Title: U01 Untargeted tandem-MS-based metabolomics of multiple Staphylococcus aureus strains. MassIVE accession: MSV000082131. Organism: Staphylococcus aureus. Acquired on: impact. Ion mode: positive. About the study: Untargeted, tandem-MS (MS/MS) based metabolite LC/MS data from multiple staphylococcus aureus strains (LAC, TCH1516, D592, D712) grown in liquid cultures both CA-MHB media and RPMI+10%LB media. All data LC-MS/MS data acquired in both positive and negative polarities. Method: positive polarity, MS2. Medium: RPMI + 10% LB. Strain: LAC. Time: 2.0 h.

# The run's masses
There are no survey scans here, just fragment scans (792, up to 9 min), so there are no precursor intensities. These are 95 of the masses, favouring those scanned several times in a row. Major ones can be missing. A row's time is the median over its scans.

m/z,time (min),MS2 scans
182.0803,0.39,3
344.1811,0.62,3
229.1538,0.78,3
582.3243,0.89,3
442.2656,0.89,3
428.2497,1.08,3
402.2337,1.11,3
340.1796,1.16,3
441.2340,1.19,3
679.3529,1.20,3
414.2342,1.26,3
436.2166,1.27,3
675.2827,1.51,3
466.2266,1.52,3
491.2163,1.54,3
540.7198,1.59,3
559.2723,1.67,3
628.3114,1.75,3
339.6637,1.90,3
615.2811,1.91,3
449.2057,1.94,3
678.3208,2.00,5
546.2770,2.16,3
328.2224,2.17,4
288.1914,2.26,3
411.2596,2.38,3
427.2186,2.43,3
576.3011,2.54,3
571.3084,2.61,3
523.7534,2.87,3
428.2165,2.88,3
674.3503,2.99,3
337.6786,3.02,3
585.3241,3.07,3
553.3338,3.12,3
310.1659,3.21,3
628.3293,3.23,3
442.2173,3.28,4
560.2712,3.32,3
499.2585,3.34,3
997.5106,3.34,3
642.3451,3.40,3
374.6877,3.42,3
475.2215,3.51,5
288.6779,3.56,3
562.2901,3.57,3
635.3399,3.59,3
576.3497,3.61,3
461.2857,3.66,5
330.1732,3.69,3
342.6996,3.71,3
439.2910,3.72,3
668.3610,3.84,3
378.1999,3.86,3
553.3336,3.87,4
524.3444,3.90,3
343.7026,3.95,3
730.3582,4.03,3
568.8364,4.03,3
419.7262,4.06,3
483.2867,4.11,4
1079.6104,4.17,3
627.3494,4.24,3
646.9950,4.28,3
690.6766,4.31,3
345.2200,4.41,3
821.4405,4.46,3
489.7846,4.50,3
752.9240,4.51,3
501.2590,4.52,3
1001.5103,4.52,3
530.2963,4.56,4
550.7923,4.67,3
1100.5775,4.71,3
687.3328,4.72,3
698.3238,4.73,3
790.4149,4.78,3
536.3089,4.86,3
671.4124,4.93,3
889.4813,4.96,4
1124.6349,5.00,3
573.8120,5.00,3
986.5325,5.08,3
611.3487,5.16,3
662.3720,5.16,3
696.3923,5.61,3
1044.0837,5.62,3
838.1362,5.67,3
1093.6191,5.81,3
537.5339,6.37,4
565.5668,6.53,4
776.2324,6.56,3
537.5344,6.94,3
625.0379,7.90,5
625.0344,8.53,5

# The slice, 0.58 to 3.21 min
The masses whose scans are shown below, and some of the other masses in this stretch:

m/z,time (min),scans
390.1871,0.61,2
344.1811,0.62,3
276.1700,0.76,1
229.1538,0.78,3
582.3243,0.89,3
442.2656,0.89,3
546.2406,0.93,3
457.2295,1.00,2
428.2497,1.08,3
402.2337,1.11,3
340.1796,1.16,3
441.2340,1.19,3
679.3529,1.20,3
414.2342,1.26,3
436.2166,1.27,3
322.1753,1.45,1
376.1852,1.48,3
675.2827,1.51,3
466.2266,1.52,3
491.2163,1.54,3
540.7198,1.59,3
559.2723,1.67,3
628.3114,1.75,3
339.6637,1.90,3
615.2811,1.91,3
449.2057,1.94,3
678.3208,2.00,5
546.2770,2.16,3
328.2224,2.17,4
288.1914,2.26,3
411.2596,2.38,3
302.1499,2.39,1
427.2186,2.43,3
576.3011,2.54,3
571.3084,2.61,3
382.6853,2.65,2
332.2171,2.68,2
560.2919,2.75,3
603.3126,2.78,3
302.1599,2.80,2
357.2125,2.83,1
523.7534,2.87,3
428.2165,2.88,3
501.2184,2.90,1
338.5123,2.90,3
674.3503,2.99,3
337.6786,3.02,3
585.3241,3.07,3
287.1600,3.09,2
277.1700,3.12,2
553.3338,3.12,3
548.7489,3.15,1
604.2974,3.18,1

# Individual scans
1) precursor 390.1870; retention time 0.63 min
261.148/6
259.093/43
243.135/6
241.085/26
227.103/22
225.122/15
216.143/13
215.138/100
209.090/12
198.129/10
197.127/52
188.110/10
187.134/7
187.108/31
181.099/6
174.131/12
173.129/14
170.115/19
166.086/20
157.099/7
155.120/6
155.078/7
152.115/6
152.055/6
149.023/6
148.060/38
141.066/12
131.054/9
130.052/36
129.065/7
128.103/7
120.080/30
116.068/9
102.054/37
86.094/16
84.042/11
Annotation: C16H28N3O8+; most likely C16H27N3O8 as [M+H]+. No structure assigned. Estimated probability 0.96.
Structure candidates for C16H27N3O8 [M+H]+, most likely first: Leu-Glu-Glu, CC(C)CC(N)C(=O)NC(CCC(=O)O)C(=O)NC(CCC(=O)O)C(=O)O: 0.07; Ile-Glu-Glu, CCC(C)C(N)C(=O)NC(CCC(=O)O)C(=O)NC(CCC(=O)O)C(=O)O: 0.05; not listed: 0.88
Fragment ions: 84.042 C4H6NO+; 102.054 C4H8NO2+; 120.080 C8H10N+; 129.065 C5H9N2O2+; 141.066 C6H9N2O2+; 148.060 C5H10NO4+; 149.023 C8H5O3+; 152.055 C4H10NO5+; 157.099 C12H13+; 166.086 C9H12NO2+; 170.115 C9H16NO2+; 173.129 C8H17N2O2+; 181.099 C14H13+; 187.108 C8H15N2O3+; 197.127 C10H17N2O2+; 209.090 C10H13N2O3+; 215.138 C10H19N2O3+; 225.122 C11H17N2O3+; 227.103 C10H15N2O4+; 241.085 C15H13O3+

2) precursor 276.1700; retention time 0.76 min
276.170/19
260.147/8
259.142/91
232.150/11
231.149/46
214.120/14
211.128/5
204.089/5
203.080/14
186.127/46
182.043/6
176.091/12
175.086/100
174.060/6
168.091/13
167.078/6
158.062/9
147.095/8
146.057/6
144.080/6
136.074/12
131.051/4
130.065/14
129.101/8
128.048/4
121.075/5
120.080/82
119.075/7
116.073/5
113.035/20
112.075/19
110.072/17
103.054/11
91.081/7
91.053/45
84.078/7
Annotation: Ion formula C15H22N3O2+; adduct and structure open. Estimated probability 1.00. Likely class: Carboxylic acids and derivatives.
Structure candidates for C15H21N3O2 [M+H]+, most likely first: 3-(4-aminobutyl)-6-benzylpiperazine-2,5-dione, NCCCCC1NC(=O)C(Cc2ccccc2)NC1=O: 0.41; not listed: 0.59
Fragment ions: 91.053 C7H7+; 103.054 C8H7+; 112.075 C6H10NO+; 113.035 C4H5N2O2+; 120.080 C8H10N+; 121.075 C7H9N2+; 128.048 C9H6N+; 129.101 C6H13N2O+; 130.065 C9H8N+; 136.074 C8H10NO+; 144.080 C10H10N+; 175.086 C10H11N2O+; 186.127 C13H16N+; 203.080 C11H11N2O2+; 214.120 C14H16NO+; 231.149 C14H19N2O+; 259.142 C15H19N2O2+; 276.170 C15H22N3O2+ (precursor)

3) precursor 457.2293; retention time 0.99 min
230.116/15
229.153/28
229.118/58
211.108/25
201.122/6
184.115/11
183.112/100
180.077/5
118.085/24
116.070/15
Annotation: Ion formula C20H33N4O8+; adduct and structure open. Estimated probability 0.92. Likely class: Carboxylic acids and derivatives. This ion alone may not settle the call.
Fragment ions: 116.070 C5H10NO2+; 118.085 C5H12NO2+; 183.112 C9H15N2O2+; 201.122 C9H17N2O3+; 229.118 C10H17N2O4+; 229.153 C11H21N2O3+; 230.116 C14H16NO2+

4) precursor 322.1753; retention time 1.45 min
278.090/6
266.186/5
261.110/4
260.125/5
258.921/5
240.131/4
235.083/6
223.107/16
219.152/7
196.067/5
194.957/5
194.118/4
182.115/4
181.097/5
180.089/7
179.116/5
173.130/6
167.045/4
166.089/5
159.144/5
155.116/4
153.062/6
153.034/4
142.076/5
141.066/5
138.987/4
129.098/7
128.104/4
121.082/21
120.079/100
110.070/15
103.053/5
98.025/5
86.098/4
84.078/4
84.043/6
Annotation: C16H24N3O4+; most likely C16H23N3O4 as [M+H]+. No structure assigned. Estimated probability 0.94.
Fragment ions: 84.043 C4H6NO+; 103.053 C8H7+; 110.070 C5H8N3+; 120.079 C8H10N+; 141.066 C6H9N2O2+; 155.116 C8H15N2O+; 167.045 C7H7N2O3+; 179.116 C10H15N2O+; 181.097 C9H13N2O2+; 223.107 C11H15N2O3+; 240.131 C11H18N3O3+; 260.125 C15H18NO3+; 261.110 C15H17O4+; 266.186 C14H24N3O2+

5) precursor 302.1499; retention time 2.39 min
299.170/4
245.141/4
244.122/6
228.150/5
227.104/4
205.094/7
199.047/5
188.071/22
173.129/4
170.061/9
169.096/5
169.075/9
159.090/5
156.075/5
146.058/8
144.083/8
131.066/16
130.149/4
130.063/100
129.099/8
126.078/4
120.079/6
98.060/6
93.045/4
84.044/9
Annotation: C16H20N3O3+; most likely C16H19N3O3 as [M+H]+. No structure assigned. Estimated probability 0.81.
Structure candidates for C16H19N3O3 [M+H]+, most likely first: prolyltryptophan, O=C(O)C(Cc1c[nH]c2ccccc12)NC(=O)C1CCCN1: 0.14; not listed: 0.86
Fragment ions: 84.044 C4H6NO+; 93.045 C5H5N2+; 98.060 C5H8NO+; 120.079 C8H10N+; 130.063 C9H8N+; 146.058 C9H8NO+; 156.075 C6H10N3O2+; 159.090 C10H11N2+; 169.075 C11H9N2+; 169.096 C8H13N2O2+; 188.071 C11H10NO2+; 205.094 C11H13N2O2+; 227.104 C15H15O2+

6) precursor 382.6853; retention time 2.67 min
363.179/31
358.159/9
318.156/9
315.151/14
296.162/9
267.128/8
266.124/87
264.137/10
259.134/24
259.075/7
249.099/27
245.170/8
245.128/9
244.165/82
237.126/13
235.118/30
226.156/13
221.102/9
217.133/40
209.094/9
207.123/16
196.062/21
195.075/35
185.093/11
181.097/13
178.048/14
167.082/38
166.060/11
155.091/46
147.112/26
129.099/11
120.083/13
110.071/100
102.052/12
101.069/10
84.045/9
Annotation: By mass alone: 101.069 C4H9N2O+. No confident formula. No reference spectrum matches.

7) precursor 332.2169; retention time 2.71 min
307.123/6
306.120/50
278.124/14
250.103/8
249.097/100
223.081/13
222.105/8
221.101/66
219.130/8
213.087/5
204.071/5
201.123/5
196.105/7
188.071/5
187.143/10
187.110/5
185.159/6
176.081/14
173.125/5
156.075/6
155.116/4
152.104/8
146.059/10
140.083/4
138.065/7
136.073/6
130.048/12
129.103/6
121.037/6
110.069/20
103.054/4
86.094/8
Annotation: C15H30N3O5+; most likely C15H29N3O5 as [M+H]+. No structure assigned. Some main peaks are unassigned, so the spectrum may be mixed.

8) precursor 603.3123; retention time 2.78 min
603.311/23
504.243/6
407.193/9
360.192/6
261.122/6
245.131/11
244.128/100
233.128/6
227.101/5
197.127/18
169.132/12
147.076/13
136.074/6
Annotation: Likely CC(C)C(N)C(=O)N1CCCC1C(=O)NC(Cc1ccc(O)cc1)C(=O)N1CCCC1C(=O)NC(CCC(N)=O)C(=O)O or a close isomer (C29H42N6O8, [M+H]+). Estimated probability 0.78. Likely class: Polypeptides.
Fragment ions: 136.074 C8H10NO+; 147.076 C5H11N2O3+; 169.132 C9H17N2O+; 197.127 C10H17N2O2+; 233.128 C13H17N2O2+; 244.128 C10H18N3O4+; 261.122 C14H17N2O3+; 504.243 C24H34N5O7+; 603.311 C29H43N6O8+ (precursor)

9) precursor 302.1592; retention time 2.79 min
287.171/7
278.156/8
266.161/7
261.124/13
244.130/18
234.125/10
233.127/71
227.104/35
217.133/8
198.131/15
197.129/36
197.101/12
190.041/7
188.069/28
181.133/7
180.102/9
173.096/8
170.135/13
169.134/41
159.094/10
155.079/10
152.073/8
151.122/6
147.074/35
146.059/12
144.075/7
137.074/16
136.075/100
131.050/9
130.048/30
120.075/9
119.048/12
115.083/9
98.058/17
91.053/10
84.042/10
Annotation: By mass alone: 169.134 C9H17N2O+, 151.122 C9H15N2+, 91.053 C7H7+. No confident formula. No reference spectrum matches.

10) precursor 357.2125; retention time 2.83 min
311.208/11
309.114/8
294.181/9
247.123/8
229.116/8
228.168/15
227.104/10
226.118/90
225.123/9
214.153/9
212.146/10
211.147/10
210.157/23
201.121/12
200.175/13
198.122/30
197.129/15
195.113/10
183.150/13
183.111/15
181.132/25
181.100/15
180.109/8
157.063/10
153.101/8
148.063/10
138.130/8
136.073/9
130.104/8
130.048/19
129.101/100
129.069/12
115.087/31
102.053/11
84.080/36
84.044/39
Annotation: Best ion formula, uncertain: C16H29N4O5+. Estimated probability 0.84.
Structure candidates, most likely first: Lys-Asp-Ile, CCC(C)C(NC(=O)C(CC(=O)O)NC(=O)C(N)CCCCN)C(=O)O as [M+H-H2O]+: 0.09; C=C(NC(=O)C(CCCCN)NC=O)C(=O)NC(C(=O)O)C(C)CC as [M+H]+ (in silico): 0.03; not listed: 0.88
Fragment ions: 84.044 C4H6NO+; 84.080 C5H10N+; 115.087 C5H11N2O+; 129.069 C10H9+; 129.101 C6H13N2O+; 130.048 C5H8NO3+; 153.101 C8H13N2O+; 157.063 C11H9O+; 181.100 C14H13+; 181.132 C10H17N2O+; 183.111 C9H15N2O2+; 197.129 C10H17N2O2+; 198.122 C9H16N3O2+; 201.121 C9H17N2O3+; 210.157 C11H20N3O+; 214.153 C10H20N3O2+; 225.123 C11H17N2O3+; 226.118 C10H16N3O3+; 228.168 C11H22N3O2+; 229.116 C10H17N2O4+; 294.181 C15H24N3O3+; 311.208 C15H27N4O3+

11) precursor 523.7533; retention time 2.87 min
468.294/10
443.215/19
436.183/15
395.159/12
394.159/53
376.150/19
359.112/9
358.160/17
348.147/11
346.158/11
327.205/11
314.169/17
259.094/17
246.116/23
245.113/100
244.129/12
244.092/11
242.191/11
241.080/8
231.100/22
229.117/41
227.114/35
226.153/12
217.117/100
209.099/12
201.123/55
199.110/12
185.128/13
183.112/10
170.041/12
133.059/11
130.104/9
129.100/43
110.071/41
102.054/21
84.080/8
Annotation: By mass alone: 102.054 C4H8NO2+, 84.080 C5H10N+. No confident formula. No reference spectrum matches.

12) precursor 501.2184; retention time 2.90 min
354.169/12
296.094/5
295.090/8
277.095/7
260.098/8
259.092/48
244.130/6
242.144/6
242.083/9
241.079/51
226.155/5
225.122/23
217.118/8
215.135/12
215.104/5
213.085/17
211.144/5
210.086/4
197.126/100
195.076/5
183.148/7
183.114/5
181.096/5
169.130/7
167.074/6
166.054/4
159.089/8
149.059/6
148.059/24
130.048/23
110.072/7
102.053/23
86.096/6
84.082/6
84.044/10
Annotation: C21H33N4O10+; most likely C21H32N4O10 as [M+H]+. No structure assigned. Estimated probability 0.85. Likely class: Polypeptides.
Structure candidates for C21H32N4O10 [M+H]+, most likely first: CC(C)CC(NC(=O)C1CCC(=O)N1)C(=O)NC(CCC(=O)O)C(=O)NC(CCC(=O)O)C(=O)O (in silico): 0.08; CCC(C)C(NC(=O)C1CCC(=O)N1)C(=O)NC(CCC(=O)O)C(=O)NC(CCC(=O)O)C(=O)O (in silico): 0.07; not listed: 0.85
Fragment ions: 84.044 C4H6NO+; 86.096 C5H12N+; 130.048 C5H8NO3+; 148.059 C5H10NO4+; 149.059 C9H9O2+; 181.096 C9H13N2O2+; 183.148 C10H19N2O+; 195.076 C9H11N2O3+; 197.126 C10H17N2O2+; 210.086 C9H12N3O3+; 211.144 C11H19N2O2+; 213.085 C9H13N2O4+; 215.104 C14H15O2+; 217.118 C9H17N2O4+; 225.122 C11H17N2O3+; 241.079 C10H13N2O5+; 259.092 C10H15N2O6+; 277.095 C5H17N4O9+; 295.090 C13H15N2O6+

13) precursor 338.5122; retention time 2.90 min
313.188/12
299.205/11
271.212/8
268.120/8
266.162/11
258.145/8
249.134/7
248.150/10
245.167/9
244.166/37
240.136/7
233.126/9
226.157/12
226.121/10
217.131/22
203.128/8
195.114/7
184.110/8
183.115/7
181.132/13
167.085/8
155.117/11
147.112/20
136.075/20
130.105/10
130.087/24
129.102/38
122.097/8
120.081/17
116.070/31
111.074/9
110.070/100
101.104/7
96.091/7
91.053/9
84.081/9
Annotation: By mass alone: 130.087 C6H12NO2+, 120.081 C8H10N+, 116.070 C5H10NO2+, 91.053 C7H7+, 84.081 C5H10N+. Possible markers: 120.081 (phenylalanine immonium). No confident formula. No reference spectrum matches.

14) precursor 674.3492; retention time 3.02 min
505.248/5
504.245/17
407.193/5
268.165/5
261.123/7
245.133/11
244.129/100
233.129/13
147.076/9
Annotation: [M+H]+ of C32H47N7O9; a weak lead is CC(N)C(=O)NC(C(=O)N1CCCC1C(=O)NC(Cc1ccc(O)cc1)C(=O)N1CCCC1C(=O)NC(CCC(N)=O)C(=O)O)C(C)C or something close to it. Estimated probability 0.51.
Fragment ions: 147.076 C5H11N2O3+; 233.129 C13H17N2O2+; 261.123 C14H17N2O3+

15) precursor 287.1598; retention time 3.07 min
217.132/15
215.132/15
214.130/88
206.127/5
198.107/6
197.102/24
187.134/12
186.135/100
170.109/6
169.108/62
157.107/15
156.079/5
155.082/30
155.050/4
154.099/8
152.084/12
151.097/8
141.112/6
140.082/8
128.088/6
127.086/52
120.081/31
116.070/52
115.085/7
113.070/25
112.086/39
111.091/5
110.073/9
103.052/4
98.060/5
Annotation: By mass alone: 120.081 C8H10N+, 116.070 C5H10NO2+, 115.085 C5H11N2O+, 111.091 C6H11N2+. Possible markers: 120.081 (phenylalanine immonium). Candidate ion formulas, none certain: C13H23N2O5+ 0.27. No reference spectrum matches.

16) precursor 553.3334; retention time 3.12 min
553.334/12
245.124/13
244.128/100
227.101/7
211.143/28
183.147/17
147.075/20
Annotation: [M+H]+ of C26H44N6O7; a weak lead is CC(C)CC(N)C(=O)N1CCCC1C(=O)NC(C(=O)N1CCCC1C(=O)NC(CCC(N)=O)C(=O)O)C(C)C or something close to it. Estimated probability 0.54.
Fragment ions: 147.075 C5H11N2O3+; 183.147 C10H19N2O+; 211.143 C11H19N2O2+; 244.128 C10H18N3O4+; 553.334 C26H45N6O7+ (precursor)

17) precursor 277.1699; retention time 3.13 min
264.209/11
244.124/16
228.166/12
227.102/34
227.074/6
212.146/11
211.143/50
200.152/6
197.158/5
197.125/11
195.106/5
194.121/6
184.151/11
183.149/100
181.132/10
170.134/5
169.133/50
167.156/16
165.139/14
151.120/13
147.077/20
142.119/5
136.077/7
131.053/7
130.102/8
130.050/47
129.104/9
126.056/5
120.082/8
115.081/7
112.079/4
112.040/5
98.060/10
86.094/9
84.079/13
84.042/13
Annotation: By mass alone: 84.079 C5H10N+. No confident formula. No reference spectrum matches.

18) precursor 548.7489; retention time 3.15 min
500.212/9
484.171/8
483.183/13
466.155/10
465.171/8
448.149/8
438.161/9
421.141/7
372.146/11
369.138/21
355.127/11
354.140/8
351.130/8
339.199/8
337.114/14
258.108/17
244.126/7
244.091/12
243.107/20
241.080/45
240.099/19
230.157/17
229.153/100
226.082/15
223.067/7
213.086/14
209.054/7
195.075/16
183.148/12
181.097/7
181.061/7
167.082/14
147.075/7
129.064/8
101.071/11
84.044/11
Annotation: By mass alone: 147.075 C5H11N2O3+, 101.071 C4H9N2O+, 84.044 C4H6NO+. No confident formula. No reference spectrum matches.

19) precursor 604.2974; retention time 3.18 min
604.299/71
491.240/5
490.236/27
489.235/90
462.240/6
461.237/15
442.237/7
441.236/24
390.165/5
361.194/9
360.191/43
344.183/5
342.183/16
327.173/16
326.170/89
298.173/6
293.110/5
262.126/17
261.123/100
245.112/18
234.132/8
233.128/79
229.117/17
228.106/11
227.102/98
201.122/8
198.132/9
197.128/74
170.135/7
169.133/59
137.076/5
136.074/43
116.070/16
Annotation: Likely beta-casochemotide-1, CC(C)C(NC(=O)C1CCCN1C(=O)C(N)Cc1ccc(O)cc1)C(=O)NC(CCC(=O)O)C(=O)N1CCCC1C(=O)O or a close isomer (C29H41N5O9, [M+H]+). Estimated probability 0.74. Likely class: Polypeptides.
Fragment ions: 116.070 C5H10NO2+; 136.074 C8H10NO+; 169.133 C9H17N2O+; 197.128 C10H17N2O2+; 201.122 C9H17N2O3+; 227.102 C10H15N2O4+; 229.117 C10H17N2O4+; 233.128 C13H17N2O2+; 245.112 C10H17N2O5+; 261.123 C14H17N2O3+; 293.110 C14H17N2O5+; 298.173 C14H24N3O4+; 342.183 C12H28N3O8+; 344.183 C20H26NO4+; 390.165 C19H24N3O6+; 441.236 C25H33N2O5+; 604.299 C29H42N5O9+ (precursor)

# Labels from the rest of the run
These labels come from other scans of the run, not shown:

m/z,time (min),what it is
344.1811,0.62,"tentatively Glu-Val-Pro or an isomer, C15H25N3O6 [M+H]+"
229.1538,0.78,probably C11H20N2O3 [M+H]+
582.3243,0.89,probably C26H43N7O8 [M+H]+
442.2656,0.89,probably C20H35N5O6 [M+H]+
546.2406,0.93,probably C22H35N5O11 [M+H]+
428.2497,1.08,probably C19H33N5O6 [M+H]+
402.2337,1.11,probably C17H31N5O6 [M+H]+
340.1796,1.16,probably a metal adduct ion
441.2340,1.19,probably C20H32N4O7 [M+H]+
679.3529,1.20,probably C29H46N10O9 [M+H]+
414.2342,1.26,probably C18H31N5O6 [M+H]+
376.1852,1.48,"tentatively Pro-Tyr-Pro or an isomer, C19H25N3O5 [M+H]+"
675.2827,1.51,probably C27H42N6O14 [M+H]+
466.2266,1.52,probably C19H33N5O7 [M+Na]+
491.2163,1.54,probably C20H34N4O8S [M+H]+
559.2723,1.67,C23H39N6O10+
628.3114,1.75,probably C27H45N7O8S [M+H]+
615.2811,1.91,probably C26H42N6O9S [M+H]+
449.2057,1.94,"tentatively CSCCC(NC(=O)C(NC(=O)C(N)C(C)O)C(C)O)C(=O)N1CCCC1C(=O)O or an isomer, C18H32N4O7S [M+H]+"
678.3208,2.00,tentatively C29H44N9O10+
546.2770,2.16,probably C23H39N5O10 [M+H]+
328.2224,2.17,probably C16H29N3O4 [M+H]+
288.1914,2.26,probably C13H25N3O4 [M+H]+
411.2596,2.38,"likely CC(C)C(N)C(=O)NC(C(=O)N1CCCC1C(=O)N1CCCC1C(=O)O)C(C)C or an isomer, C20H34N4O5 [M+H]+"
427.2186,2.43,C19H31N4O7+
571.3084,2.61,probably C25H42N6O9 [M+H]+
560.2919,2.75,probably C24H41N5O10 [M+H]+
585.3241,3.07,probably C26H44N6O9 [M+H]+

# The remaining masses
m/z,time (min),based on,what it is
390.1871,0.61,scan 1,probably C16H27N3O8 [M+H]+
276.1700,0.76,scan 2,C15H22N3O2+
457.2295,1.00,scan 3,probably C20H33N4O8+
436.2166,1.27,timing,probably [M+Na]+ of the molecule that gives 414.2342 (C18H31N5O6)
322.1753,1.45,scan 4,probably C16H23N3O4 [M+H]+
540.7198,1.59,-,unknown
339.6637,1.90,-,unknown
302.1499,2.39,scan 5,probably C16H19N3O3 [M+H]+
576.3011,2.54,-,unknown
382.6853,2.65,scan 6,unknown
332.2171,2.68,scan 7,probably C15H29N3O5 [M+H]+ (the spectrum may be mixed)
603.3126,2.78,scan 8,"likely CC(C)C(N)C(=O)N1CCCC1C(=O)NC(Cc1ccc(O)cc1)C(=O)N1CCCC1C(=O)NC(CCC(N)=O)C(=O)O or an isomer, C29H42N6O8 [M+H]+"
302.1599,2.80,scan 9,unknown
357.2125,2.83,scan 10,tentatively C16H29N4O5+
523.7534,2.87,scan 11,unknown
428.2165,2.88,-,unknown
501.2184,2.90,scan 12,probably C21H32N4O10 [M+H]+
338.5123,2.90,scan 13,unknown
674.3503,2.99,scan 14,"tentatively CC(N)C(=O)NC(C(=O)N1CCCC1C(=O)NC(Cc1ccc(O)cc1)C(=O)N1CCCC1C(=O)NC(CCC(N)=O)C(=O)O)C(C)C or an isomer, C32H47N7O9 [M+H]+"
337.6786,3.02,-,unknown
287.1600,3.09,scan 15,unknown
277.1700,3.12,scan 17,unknown
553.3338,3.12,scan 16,"tentatively CC(C)CC(N)C(=O)N1CCCC1C(=O)NC(C(=O)N1CCCC1C(=O)NC(CCC(N)=O)C(=O)O)C(C)C or an isomer, C26H44N6O7 [M+H]+"
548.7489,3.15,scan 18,unknown
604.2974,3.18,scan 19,"likely beta-casochemotide-1 or an isomer, C29H41N5O9 [M+H]+"

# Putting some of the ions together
- At 1.26 min, 2 masses probably come from one molecule, C18H31N5O6: 414.2342 [M+H]+ and 436.2166 [M+Na]+.